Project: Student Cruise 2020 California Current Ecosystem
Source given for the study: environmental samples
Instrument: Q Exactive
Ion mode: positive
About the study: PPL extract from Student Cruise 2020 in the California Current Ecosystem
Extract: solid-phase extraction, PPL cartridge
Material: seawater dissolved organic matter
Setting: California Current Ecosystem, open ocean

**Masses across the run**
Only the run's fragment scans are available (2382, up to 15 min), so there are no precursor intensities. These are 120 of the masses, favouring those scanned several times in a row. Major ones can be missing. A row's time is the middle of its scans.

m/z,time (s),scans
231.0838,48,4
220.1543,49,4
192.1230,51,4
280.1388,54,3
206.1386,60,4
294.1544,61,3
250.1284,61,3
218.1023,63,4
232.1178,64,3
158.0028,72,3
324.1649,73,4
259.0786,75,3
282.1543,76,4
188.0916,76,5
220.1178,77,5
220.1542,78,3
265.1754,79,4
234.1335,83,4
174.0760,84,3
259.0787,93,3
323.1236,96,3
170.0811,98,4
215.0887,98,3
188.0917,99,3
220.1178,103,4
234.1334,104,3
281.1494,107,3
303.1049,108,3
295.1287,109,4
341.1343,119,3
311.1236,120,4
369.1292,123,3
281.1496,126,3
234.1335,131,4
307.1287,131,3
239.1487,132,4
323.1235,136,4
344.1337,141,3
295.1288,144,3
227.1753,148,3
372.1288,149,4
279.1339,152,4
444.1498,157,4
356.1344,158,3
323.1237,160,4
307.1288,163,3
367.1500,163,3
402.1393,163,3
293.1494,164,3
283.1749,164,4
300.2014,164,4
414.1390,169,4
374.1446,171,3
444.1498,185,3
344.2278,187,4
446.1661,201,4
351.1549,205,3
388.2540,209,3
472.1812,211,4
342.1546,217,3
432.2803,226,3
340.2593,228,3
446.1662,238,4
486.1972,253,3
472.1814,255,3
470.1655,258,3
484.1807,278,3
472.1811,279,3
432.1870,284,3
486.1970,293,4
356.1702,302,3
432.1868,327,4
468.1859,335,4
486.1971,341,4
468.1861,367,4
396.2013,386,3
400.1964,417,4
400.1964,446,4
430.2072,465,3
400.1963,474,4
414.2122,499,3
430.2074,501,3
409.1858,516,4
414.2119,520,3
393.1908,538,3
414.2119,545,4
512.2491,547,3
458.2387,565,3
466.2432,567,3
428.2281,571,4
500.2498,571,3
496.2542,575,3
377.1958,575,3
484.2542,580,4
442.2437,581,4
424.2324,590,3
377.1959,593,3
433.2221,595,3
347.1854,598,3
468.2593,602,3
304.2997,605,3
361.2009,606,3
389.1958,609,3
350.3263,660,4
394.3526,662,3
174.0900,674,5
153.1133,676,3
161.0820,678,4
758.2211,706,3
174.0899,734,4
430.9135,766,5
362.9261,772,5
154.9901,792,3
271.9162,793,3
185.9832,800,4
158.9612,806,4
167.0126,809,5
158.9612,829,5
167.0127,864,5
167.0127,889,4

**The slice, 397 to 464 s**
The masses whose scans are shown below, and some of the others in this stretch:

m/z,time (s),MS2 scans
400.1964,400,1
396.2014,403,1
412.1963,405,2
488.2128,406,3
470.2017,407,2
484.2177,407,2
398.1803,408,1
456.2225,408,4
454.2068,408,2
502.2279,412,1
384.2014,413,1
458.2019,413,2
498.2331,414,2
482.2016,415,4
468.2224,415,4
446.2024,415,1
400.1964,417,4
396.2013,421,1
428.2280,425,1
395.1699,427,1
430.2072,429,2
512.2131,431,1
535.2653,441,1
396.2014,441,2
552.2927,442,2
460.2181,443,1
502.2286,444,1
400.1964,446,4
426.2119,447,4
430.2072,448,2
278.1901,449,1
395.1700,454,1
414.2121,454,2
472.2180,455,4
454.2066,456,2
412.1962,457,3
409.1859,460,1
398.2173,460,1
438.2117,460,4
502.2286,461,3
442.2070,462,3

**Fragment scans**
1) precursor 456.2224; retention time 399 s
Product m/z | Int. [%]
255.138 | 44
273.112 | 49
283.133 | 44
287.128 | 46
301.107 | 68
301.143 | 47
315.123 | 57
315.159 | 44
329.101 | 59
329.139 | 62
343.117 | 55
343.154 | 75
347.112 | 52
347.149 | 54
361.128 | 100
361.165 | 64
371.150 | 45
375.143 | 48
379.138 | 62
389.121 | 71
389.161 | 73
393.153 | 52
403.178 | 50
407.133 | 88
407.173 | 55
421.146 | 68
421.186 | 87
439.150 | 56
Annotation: C22H34NO9+; most likely C22H30O9 as [M+NH4]+. No structure assigned.

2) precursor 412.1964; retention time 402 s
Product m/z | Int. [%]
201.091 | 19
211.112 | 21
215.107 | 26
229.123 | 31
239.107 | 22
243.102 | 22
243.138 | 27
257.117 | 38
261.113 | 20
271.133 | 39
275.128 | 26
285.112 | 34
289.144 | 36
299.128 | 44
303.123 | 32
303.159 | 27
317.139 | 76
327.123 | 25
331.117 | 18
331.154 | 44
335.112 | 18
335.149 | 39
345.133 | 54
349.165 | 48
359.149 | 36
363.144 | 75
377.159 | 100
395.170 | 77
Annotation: C20H30NO8+; most likely C20H26O8 as [M+NH4]+. No structure assigned.
Annotated peaks:
- 201.091 C13H13O2+
- 211.112 C15H15O+
- 215.107 C14H15O2+
- 229.123 C15H17O2+
- 243.138 C16H19O2+
- 261.113 C15H17O4+
- 271.133 C17H19O3+
- 275.128 C16H19O4+
- 285.112 C17H17O4+
- 289.144 C17H21O4+
- 299.128 C18H19O4+
- 303.123 C17H19O5+
- 303.159 C18H23O4+
- 317.139 C18H21O5+
- 327.123 C19H19O5+
- 331.154 C19H23O5+
- 335.149 C18H23O6+
- 345.133 C19H21O6+
- 349.165 C19H25O6+
- 359.149 C20H23O6+
- 363.144 C19H23O7+
- 395.170 C20H27O8+

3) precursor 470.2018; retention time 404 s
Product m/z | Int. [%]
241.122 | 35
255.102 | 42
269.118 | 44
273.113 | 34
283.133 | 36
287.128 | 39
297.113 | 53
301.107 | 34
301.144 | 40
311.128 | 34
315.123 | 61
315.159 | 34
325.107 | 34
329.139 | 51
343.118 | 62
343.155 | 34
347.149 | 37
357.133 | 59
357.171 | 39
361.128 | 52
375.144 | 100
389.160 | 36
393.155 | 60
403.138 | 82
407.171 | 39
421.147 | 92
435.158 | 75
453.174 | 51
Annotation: Composition C22H32NO10+; not identified further.
Annotated peaks:
- 241.122 C16H17O2+
- 255.102 C16H15O3+
- 273.113 C16H17O4+
- 287.128 C17H19O4+
- 301.144 C18H21O4+
- 311.128 C19H19O4+
- 315.159 C19H23O4+
- 329.139 C19H21O5+
- 343.118 C19H19O6+
- 343.155 C20H23O5+
- 347.149 C19H23O6+
- 357.171 C21H25O5+
- 361.128 C19H21O7+
- 389.160 C21H25O7+
- 393.155 C20H25O8+
- 407.171 C21H27O8+

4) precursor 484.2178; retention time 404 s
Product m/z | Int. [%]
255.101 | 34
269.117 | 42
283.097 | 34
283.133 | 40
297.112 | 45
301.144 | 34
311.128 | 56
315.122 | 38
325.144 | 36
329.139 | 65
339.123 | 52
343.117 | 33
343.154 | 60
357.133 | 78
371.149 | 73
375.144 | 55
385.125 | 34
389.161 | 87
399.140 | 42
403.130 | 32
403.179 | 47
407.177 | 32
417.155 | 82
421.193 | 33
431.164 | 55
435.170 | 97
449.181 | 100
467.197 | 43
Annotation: C23H34NO10+; most likely C23H30O10 as [M+NH4]+. No structure assigned.

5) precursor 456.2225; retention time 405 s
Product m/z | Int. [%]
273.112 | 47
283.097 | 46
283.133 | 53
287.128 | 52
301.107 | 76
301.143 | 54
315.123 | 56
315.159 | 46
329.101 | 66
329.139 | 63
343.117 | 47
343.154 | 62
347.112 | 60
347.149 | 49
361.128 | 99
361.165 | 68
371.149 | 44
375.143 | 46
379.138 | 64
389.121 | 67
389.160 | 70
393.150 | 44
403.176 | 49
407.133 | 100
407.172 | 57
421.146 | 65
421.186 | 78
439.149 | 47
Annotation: C22H34NO9+; most likely C22H30O9 as [M+NH4]+. No structure assigned.

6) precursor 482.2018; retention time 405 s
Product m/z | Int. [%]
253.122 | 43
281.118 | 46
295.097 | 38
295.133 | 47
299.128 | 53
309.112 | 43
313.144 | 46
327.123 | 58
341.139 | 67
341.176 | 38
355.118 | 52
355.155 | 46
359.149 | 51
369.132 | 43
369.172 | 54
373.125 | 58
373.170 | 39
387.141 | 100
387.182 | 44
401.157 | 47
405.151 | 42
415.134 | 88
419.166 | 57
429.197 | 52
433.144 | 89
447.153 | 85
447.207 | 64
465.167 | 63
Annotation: C23H32NO10+; most likely C23H28O10 as [M+NH4]+. No structure assigned.

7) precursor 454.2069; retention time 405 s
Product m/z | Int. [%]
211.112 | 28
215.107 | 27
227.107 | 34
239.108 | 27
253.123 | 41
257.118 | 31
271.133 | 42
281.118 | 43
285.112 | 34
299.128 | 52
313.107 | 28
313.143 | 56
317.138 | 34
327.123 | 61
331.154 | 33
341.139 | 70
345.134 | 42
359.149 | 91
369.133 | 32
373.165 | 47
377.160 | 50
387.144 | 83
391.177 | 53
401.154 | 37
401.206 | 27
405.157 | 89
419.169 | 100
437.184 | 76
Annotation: Composition C22H32NO9+; not identified further.
Annotated peaks:
- 211.112 C15H15O+
- 215.107 C14H15O2+
- 227.107 C15H15O2+
- 239.108 C16H15O2+
- 257.118 C16H17O3+
- 271.133 C17H19O3+
- 313.143 C19H21O4+
- 317.138 C18H21O5+
- 327.123 C19H19O5+
- 341.139 C20H21O5+
- 345.134 C19H21O6+
- 359.149 C20H23O6+
- 373.165 C21H25O6+
- 377.160 C20H25O7+
- 387.144 C21H23O7+
- 391.177 C21H27O7+
- 401.206 C19H31NO8+•

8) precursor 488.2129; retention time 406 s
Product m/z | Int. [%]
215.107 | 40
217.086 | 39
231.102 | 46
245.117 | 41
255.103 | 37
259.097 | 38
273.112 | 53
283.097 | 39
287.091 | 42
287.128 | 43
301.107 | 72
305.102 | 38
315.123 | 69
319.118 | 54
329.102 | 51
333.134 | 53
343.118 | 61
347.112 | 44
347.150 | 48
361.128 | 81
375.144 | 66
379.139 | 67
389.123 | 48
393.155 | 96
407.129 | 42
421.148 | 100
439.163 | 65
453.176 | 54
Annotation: C22H34NO11+; most likely C22H30O11 as [M+NH4]+. No structure assigned.
Annotated peaks:
- 215.107 C14H15O2+
- 217.086 C13H13O3+
- 231.102 C14H15O3+
- 245.117 C15H17O3+
- 255.103 C16H15O3+
- 259.097 C15H15O4+
- 343.118 C19H19O6+
- 347.150 C19H23O6+
- 361.128 C19H21O7+
- 375.144 C20H23O7+
- 379.139 C19H23O8+
- 389.123 C20H21O8+
- 393.155 C20H25O8+
- 439.163 C21H27O10+
- 453.176 C22H29O10+

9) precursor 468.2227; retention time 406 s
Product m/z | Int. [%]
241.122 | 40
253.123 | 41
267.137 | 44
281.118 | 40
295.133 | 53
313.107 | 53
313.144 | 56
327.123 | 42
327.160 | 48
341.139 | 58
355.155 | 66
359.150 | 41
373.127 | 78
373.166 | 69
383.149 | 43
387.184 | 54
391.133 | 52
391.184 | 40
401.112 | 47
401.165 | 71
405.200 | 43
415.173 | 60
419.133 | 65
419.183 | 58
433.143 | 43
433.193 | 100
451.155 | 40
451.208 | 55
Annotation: Composition C23H34NO9+; not identified further. A better scan would help confirm this.

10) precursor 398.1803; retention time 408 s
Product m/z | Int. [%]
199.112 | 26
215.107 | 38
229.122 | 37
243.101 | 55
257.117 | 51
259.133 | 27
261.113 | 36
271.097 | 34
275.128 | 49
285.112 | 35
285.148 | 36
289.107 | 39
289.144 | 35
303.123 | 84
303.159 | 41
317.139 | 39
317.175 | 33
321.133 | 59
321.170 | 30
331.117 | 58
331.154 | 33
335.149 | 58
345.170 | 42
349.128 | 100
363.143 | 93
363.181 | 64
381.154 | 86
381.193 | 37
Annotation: C19H28NO8+; most likely C19H24O8 as [M+NH4]+. No structure assigned.
Annotated peaks:
- 199.112 C14H15O+
- 215.107 C14H15O2+
- 229.122 C15H17O2+
- 257.117 C16H17O3+
- 259.133 C16H19O3+
- 261.113 C15H17O4+
- 271.097 C16H15O4+
- 275.128 C16H19O4+
- 285.112 C17H17O4+
- 289.107 C16H17O5+
- 289.144 C17H21O4+
- 303.123 C17H19O5+
- 317.139 C18H21O5+
- 321.133 C17H21O6+
- 321.170 C18H25O5+
- 335.149 C18H23O6+

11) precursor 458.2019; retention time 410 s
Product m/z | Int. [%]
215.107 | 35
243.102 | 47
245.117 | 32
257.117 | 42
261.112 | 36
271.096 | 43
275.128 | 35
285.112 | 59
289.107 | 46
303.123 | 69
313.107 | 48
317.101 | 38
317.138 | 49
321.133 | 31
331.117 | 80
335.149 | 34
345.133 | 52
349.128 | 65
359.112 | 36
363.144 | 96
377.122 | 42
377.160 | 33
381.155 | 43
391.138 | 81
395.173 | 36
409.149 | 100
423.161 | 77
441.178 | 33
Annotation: C21H32NO10+; most likely C21H28O10 as [M+NH4]+. No structure assigned.

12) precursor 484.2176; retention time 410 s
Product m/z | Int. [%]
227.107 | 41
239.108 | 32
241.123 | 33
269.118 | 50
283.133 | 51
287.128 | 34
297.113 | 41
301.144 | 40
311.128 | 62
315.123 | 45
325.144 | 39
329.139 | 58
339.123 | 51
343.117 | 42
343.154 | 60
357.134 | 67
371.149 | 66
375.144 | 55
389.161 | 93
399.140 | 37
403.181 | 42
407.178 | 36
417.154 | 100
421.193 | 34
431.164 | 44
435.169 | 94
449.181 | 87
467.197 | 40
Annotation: C23H34NO10+; most likely C23H30O10 as [M+NH4]+. No structure assigned.

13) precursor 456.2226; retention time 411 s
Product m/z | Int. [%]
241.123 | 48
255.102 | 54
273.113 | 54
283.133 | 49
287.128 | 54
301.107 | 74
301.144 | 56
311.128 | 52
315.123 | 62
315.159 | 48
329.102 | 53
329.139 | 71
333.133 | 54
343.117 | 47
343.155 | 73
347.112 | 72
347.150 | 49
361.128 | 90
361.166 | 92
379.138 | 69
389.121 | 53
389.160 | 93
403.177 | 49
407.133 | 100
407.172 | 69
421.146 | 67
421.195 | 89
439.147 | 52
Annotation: C22H34NO9+; most likely C22H30O9 as [M+NH4]+. No structure assigned. Much of the strong signal is not assigned to this ion.

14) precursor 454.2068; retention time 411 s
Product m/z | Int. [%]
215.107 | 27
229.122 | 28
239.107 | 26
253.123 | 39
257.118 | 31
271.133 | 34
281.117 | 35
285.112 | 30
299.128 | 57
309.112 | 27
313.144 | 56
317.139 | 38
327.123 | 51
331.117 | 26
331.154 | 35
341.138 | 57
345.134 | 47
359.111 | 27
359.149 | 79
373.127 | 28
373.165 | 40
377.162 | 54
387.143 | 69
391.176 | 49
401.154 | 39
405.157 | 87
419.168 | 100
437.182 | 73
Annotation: Composition C22H32NO9+; not identified further.
Annotated peaks:
- 215.107 C14H15O2+
- 229.122 C15H17O2+
- 239.107 C16H15O2+
- 257.118 C16H17O3+
- 271.133 C17H19O3+
- 309.112 C19H17O4+
- 313.144 C19H21O4+
- 317.139 C18H21O5+
- 327.123 C19H19O5+
- 331.154 C19H23O5+
- 341.138 C20H21O5+
- 345.134 C19H21O6+
- 359.149 C20H23O6+
- 373.165 C21H25O6+
- 377.162 C20H25O7+
- 391.176 C21H27O7+
- 437.182 C22H29O9+

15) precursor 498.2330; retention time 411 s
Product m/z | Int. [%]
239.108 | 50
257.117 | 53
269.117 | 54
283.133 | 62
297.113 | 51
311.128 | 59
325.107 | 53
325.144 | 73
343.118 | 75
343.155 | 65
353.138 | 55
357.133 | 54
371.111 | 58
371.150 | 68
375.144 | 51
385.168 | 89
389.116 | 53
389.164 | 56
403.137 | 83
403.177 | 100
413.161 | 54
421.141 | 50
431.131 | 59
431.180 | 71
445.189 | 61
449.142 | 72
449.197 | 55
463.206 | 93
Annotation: Composition C24H36NO10+; not identified further. A better scan would help confirm this. Much of the strong signal is not assigned to this ion.

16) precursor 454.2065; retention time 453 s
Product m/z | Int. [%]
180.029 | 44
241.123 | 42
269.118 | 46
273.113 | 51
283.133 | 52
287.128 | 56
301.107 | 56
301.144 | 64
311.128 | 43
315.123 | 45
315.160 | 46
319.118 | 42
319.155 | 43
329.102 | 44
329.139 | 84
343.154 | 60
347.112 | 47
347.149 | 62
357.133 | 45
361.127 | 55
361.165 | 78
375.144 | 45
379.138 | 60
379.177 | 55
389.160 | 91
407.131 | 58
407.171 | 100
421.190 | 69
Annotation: Composition C22H32NO9+; not identified further. Another ion of the same compound would help confirm this.
Annotated peaks:
- 180.029 C8H6NO4+
- 241.123 C16H17O2+
- 273.113 C16H17O4+
- 287.128 C17H19O4+
- 301.144 C18H21O4+
- 311.128 C19H19O4+
- 315.160 C19H23O4+
- 319.118 C17H19O6+
- 319.155 C18H23O5+
- 329.139 C19H21O5+
- 343.154 C20H23O5+
- 347.149 C19H23O6+
- 357.133 C20H21O6+
- 361.165 C20H25O6+
- 379.177 C20H27O7+
- 389.160 C21H25O7+
- 407.171 C21H27O8+

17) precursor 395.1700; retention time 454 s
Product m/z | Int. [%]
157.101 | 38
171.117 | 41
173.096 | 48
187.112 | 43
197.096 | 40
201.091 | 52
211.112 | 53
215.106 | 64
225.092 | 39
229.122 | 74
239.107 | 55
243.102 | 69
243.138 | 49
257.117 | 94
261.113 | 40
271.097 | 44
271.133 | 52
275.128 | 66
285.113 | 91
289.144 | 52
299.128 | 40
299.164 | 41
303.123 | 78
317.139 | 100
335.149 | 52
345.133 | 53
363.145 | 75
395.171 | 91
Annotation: C20H27O8+; most likely C20H26O8 as [M+H]+. No structure assigned.
Annotated peaks:
- 157.101 C12H13+
- 171.117 C13H15+
- 173.096 C12H13O+
- 187.112 C13H15O+
- 197.096 C14H13O+
- 201.091 C13H13O2+
- 211.112 C15H15O+
- 215.106 C14H15O2+
- 229.122 C15H17O2+
- 243.102 C15H15O3+
- 243.138 C16H19O2+
- 257.117 C16H17O3+
- 261.113 C15H17O4+
- 271.133 C17H19O3+
- 275.128 C16H19O4+
- 285.113 C17H17O4+
- 289.144 C17H21O4+
- 299.128 C18H19O4+
- 299.164 C19H23O3+
- 303.123 C17H19O5+
- 317.139 C18H21O5+
- 335.149 C18H23O6+
- 345.133 C19H21O6+
- 363.145 C19H23O7+
- 395.171 C20H27O8+ precursor

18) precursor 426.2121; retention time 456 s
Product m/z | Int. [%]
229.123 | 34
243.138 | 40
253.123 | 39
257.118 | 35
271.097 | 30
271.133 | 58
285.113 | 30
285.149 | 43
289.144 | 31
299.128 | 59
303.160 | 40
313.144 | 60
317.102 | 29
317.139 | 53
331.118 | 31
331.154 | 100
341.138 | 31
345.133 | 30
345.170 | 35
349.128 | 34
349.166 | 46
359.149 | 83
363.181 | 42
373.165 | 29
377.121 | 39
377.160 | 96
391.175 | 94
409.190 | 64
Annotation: C21H32NO8+; most likely C21H28O8 as [M+NH4]+. No structure assigned.
Annotated peaks:
- 229.123 C15H17O2+
- 243.138 C16H19O2+
- 285.149 C18H21O3+
- 289.144 C17H21O4+
- 299.128 C18H19O4+
- 303.160 C18H23O4+
- 313.144 C19H21O4+
- 317.139 C18H21O5+
- 331.118 C18H19O6+
- 331.154 C19H23O5+
- 341.138 C20H21O5+
- 345.133 C19H21O6+
- 345.170 C20H25O5+
- 349.166 C19H25O6+
- 359.149 C20H23O6+
- 363.181 C20H27O6+
- 373.165 C21H25O6+
- 377.160 C20H25O7+
- 391.175 C21H27O7+

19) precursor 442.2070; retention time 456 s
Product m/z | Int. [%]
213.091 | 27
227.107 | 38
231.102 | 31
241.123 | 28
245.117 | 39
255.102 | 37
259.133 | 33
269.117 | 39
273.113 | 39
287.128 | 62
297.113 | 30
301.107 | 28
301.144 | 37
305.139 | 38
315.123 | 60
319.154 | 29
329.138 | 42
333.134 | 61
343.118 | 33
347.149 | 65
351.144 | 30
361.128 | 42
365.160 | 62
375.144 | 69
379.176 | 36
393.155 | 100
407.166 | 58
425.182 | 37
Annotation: C21H32NO9+; most likely C21H28O9 as [M+NH4]+. No structure assigned.
Annotated peaks:
- 213.091 C14H13O2+
- 227.107 C15H15O2+
- 231.102 C14H15O3+
- 241.123 C16H17O2+
- 259.133 C16H19O3+
- 297.113 C18H17O4+
- 301.144 C18H21O4+
- 305.139 C17H21O5+
- 315.123 C18H19O5+
- 319.154 C18H23O5+
- 329.138 C19H21O5+
- 333.134 C18H21O6+
- 343.118 C19H19O6+
- 347.149 C19H23O6+
- 365.160 C19H25O7+
- 379.176 C20H27O7+
- 393.155 C20H25O8+
- 425.182 C21H29O9+

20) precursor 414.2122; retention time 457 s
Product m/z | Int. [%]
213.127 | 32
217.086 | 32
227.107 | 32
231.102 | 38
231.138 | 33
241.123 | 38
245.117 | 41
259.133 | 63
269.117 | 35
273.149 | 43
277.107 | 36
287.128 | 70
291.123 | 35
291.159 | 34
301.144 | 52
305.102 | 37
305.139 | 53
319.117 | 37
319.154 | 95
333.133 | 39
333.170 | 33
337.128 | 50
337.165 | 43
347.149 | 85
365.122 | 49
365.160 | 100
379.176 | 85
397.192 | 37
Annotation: C20H32NO8+; most likely C20H28O8 as [M+NH4]+. No structure assigned.
Annotated peaks:
- 213.127 C15H17O+
- 217.086 C13H13O3+
- 227.107 C15H15O2+
- 269.117 C17H17O3+
- 273.149 C17H21O3+
- 287.128 C17H19O4+
- 291.159 C17H23O4+
- 301.144 C18H21O4+
- 305.139 C17H21O5+
- 319.154 C18H23O5+
- 333.170 C19H25O5+
- 337.165 C18H25O6+
- 347.149 C19H23O6+
- 365.160 C19H25O7+
- 379.176 C20H27O7+

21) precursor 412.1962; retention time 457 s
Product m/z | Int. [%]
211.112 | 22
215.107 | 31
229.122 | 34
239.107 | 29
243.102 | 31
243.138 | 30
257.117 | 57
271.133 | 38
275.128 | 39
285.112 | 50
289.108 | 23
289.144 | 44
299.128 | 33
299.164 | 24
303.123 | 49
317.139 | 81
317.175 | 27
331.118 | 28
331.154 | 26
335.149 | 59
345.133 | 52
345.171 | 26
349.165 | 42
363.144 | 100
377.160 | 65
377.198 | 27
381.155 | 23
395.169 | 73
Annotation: C20H30NO8+; most likely C20H26O8 as [M+NH4]+. No structure assigned.
Annotated peaks:
- 211.112 C15H15O+
- 215.107 C14H15O2+
- 229.122 C15H17O2+
- 243.138 C16H19O2+
- 271.133 C17H19O3+
- 275.128 C16H19O4+
- 285.112 C17H17O4+
- 289.144 C17H21O4+
- 299.128 C18H19O4+
- 299.164 C19H23O3+
- 303.123 C17H19O5+
- 317.139 C18H21O5+
- 317.175 C19H25O4+
- 331.118 C18H19O6+
- 335.149 C18H23O6+
- 349.165 C19H25O6+
- 363.144 C19H23O7+
- 377.160 C20H25O7+
- 381.155 C19H25O8+

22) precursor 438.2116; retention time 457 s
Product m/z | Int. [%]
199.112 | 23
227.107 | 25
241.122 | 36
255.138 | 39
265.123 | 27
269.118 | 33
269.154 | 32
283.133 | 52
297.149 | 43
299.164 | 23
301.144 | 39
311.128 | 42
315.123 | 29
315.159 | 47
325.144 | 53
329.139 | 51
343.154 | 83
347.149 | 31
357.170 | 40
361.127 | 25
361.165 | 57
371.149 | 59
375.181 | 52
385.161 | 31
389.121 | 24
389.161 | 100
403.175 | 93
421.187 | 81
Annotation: C22H32NO8+; most likely C22H28O8 as [M+NH4]+. No structure assigned.
Annotated peaks:
- 199.112 C14H15O+
- 227.107 C15H15O2+
- 241.122 C16H17O2+
- 255.138 C17H19O2+
- 269.154 C18H21O2+
- 297.149 C19H21O3+
- 299.164 C19H23O3+
- 301.144 C18H21O4+
- 311.128 C19H19O4+
- 315.159 C19H23O4+
- 325.144 C20H21O4+
- 329.139 C19H21O5+
- 347.149 C19H23O6+
- 357.170 C21H25O5+
- 361.165 C20H25O6+
- 371.149 C21H23O6+
- 375.181 C21H27O6+
- 389.161 C21H25O7+
- 403.175 C22H27O7+
- 421.187 C22H29O8+

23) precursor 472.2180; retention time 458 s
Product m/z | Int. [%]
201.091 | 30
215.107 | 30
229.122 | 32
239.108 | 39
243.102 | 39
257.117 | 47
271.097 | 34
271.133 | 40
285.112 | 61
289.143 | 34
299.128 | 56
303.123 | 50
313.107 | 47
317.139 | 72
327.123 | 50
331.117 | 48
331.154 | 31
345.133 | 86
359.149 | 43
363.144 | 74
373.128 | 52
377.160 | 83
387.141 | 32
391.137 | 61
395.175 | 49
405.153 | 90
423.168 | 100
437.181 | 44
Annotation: C22H34NO10+; most likely C22H30O10 as [M+NH4]+. No structure assigned.
Annotated peaks:
- 201.091 C13H13O2+
- 215.107 C14H15O2+
- 229.122 C15H17O2+
- 239.108 C16H15O2+
- 243.102 C15H15O3+
- 257.117 C16H17O3+
- 289.143 C17H21O4+
- 327.123 C19H19O5+
- 331.154 C19H23O5+
- 345.133 C19H21O6+
- 363.144 C19H23O7+
- 373.128 C20H21O7+
- 377.160 C20H25O7+
- 423.168 C21H27O9+
- 437.181 C22H29O9+

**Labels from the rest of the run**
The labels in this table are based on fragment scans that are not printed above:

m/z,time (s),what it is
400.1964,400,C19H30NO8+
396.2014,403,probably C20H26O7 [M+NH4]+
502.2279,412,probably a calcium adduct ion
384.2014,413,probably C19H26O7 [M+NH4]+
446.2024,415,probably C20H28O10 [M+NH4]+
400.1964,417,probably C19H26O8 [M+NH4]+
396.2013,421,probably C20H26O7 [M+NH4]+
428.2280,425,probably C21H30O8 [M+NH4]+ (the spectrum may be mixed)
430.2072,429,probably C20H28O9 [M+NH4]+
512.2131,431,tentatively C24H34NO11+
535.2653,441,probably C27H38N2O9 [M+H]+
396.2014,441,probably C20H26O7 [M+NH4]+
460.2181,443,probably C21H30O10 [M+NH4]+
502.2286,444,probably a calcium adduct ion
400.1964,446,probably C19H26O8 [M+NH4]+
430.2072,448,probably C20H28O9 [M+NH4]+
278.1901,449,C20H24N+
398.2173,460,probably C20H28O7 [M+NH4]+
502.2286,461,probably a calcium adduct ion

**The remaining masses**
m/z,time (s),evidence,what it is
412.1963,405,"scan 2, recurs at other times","probably C20H26O8 [M+NH4]+ (perhaps background, or a peak's tail)"
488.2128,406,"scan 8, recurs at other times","probably C22H30O11 [M+NH4]+ (perhaps background, or a peak's tail)"
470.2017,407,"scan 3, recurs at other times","C22H32NO10+ (perhaps background, or a peak's tail)"
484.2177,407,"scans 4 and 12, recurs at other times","probably C23H30O10 [M+NH4]+ (perhaps background, or a peak's tail)"
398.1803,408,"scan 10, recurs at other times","probably C19H24O8 [M+NH4]+ (perhaps background, or a peak's tail)"
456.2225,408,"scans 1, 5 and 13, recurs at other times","probably C22H30O9 [M+NH4]+ (perhaps background, or a peak's tail)"
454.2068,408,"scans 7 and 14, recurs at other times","C22H32NO9+ (perhaps background, or a peak's tail)"
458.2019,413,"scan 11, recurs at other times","probably C21H28O10 [M+NH4]+ (perhaps background, or a peak's tail)"
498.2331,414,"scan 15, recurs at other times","probably C24H36NO10+ (the spectrum may be mixed) (perhaps background, or a peak's tail)"
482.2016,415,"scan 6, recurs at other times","probably C23H28O10 [M+NH4]+ (perhaps background, or a peak's tail)"
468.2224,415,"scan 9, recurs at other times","probably C23H34NO9+ (perhaps background, or a peak's tail)"
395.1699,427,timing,probably [M+H-H2O]+ of the molecule that gives 430.2072 (C20H28O9)
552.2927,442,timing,probably [M+NH4]+ of the molecule that gives 535.2653 (C27H38N2O9)
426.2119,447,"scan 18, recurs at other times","probably C21H28O8 [M+NH4]+ (perhaps background, or a peak's tail)"
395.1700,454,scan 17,probably C20H26O8 [M+H]+
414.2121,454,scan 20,probably C20H28O8 [M+NH4]+
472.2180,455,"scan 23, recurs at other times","probably C22H30O10 [M+NH4]+ (perhaps background, or a peak's tail)"
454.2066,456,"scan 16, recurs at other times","probably C22H32NO9+ (perhaps background, or a peak's tail)"
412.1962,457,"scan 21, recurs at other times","probably C20H26O8 [M+NH4]+ (perhaps background, or a peak's tail)"
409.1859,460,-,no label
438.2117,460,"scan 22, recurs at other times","probably C22H28O8 [M+NH4]+ (perhaps background, or a peak's tail)"
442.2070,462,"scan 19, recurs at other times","probably C21H28O9 [M+NH4]+ (perhaps background, or a peak's tail)"

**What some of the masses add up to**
- At 429 s, 2 masses probably come from one molecule, C20H28O9: 430.2072 [M+NH4]+ and 395.1699 [M+H-H2O]+.
- At 441 s, 2 masses probably come from one molecule, C27H38N2O9: 535.2653 [M+H]+ and 552.2927 [M+NH4]+.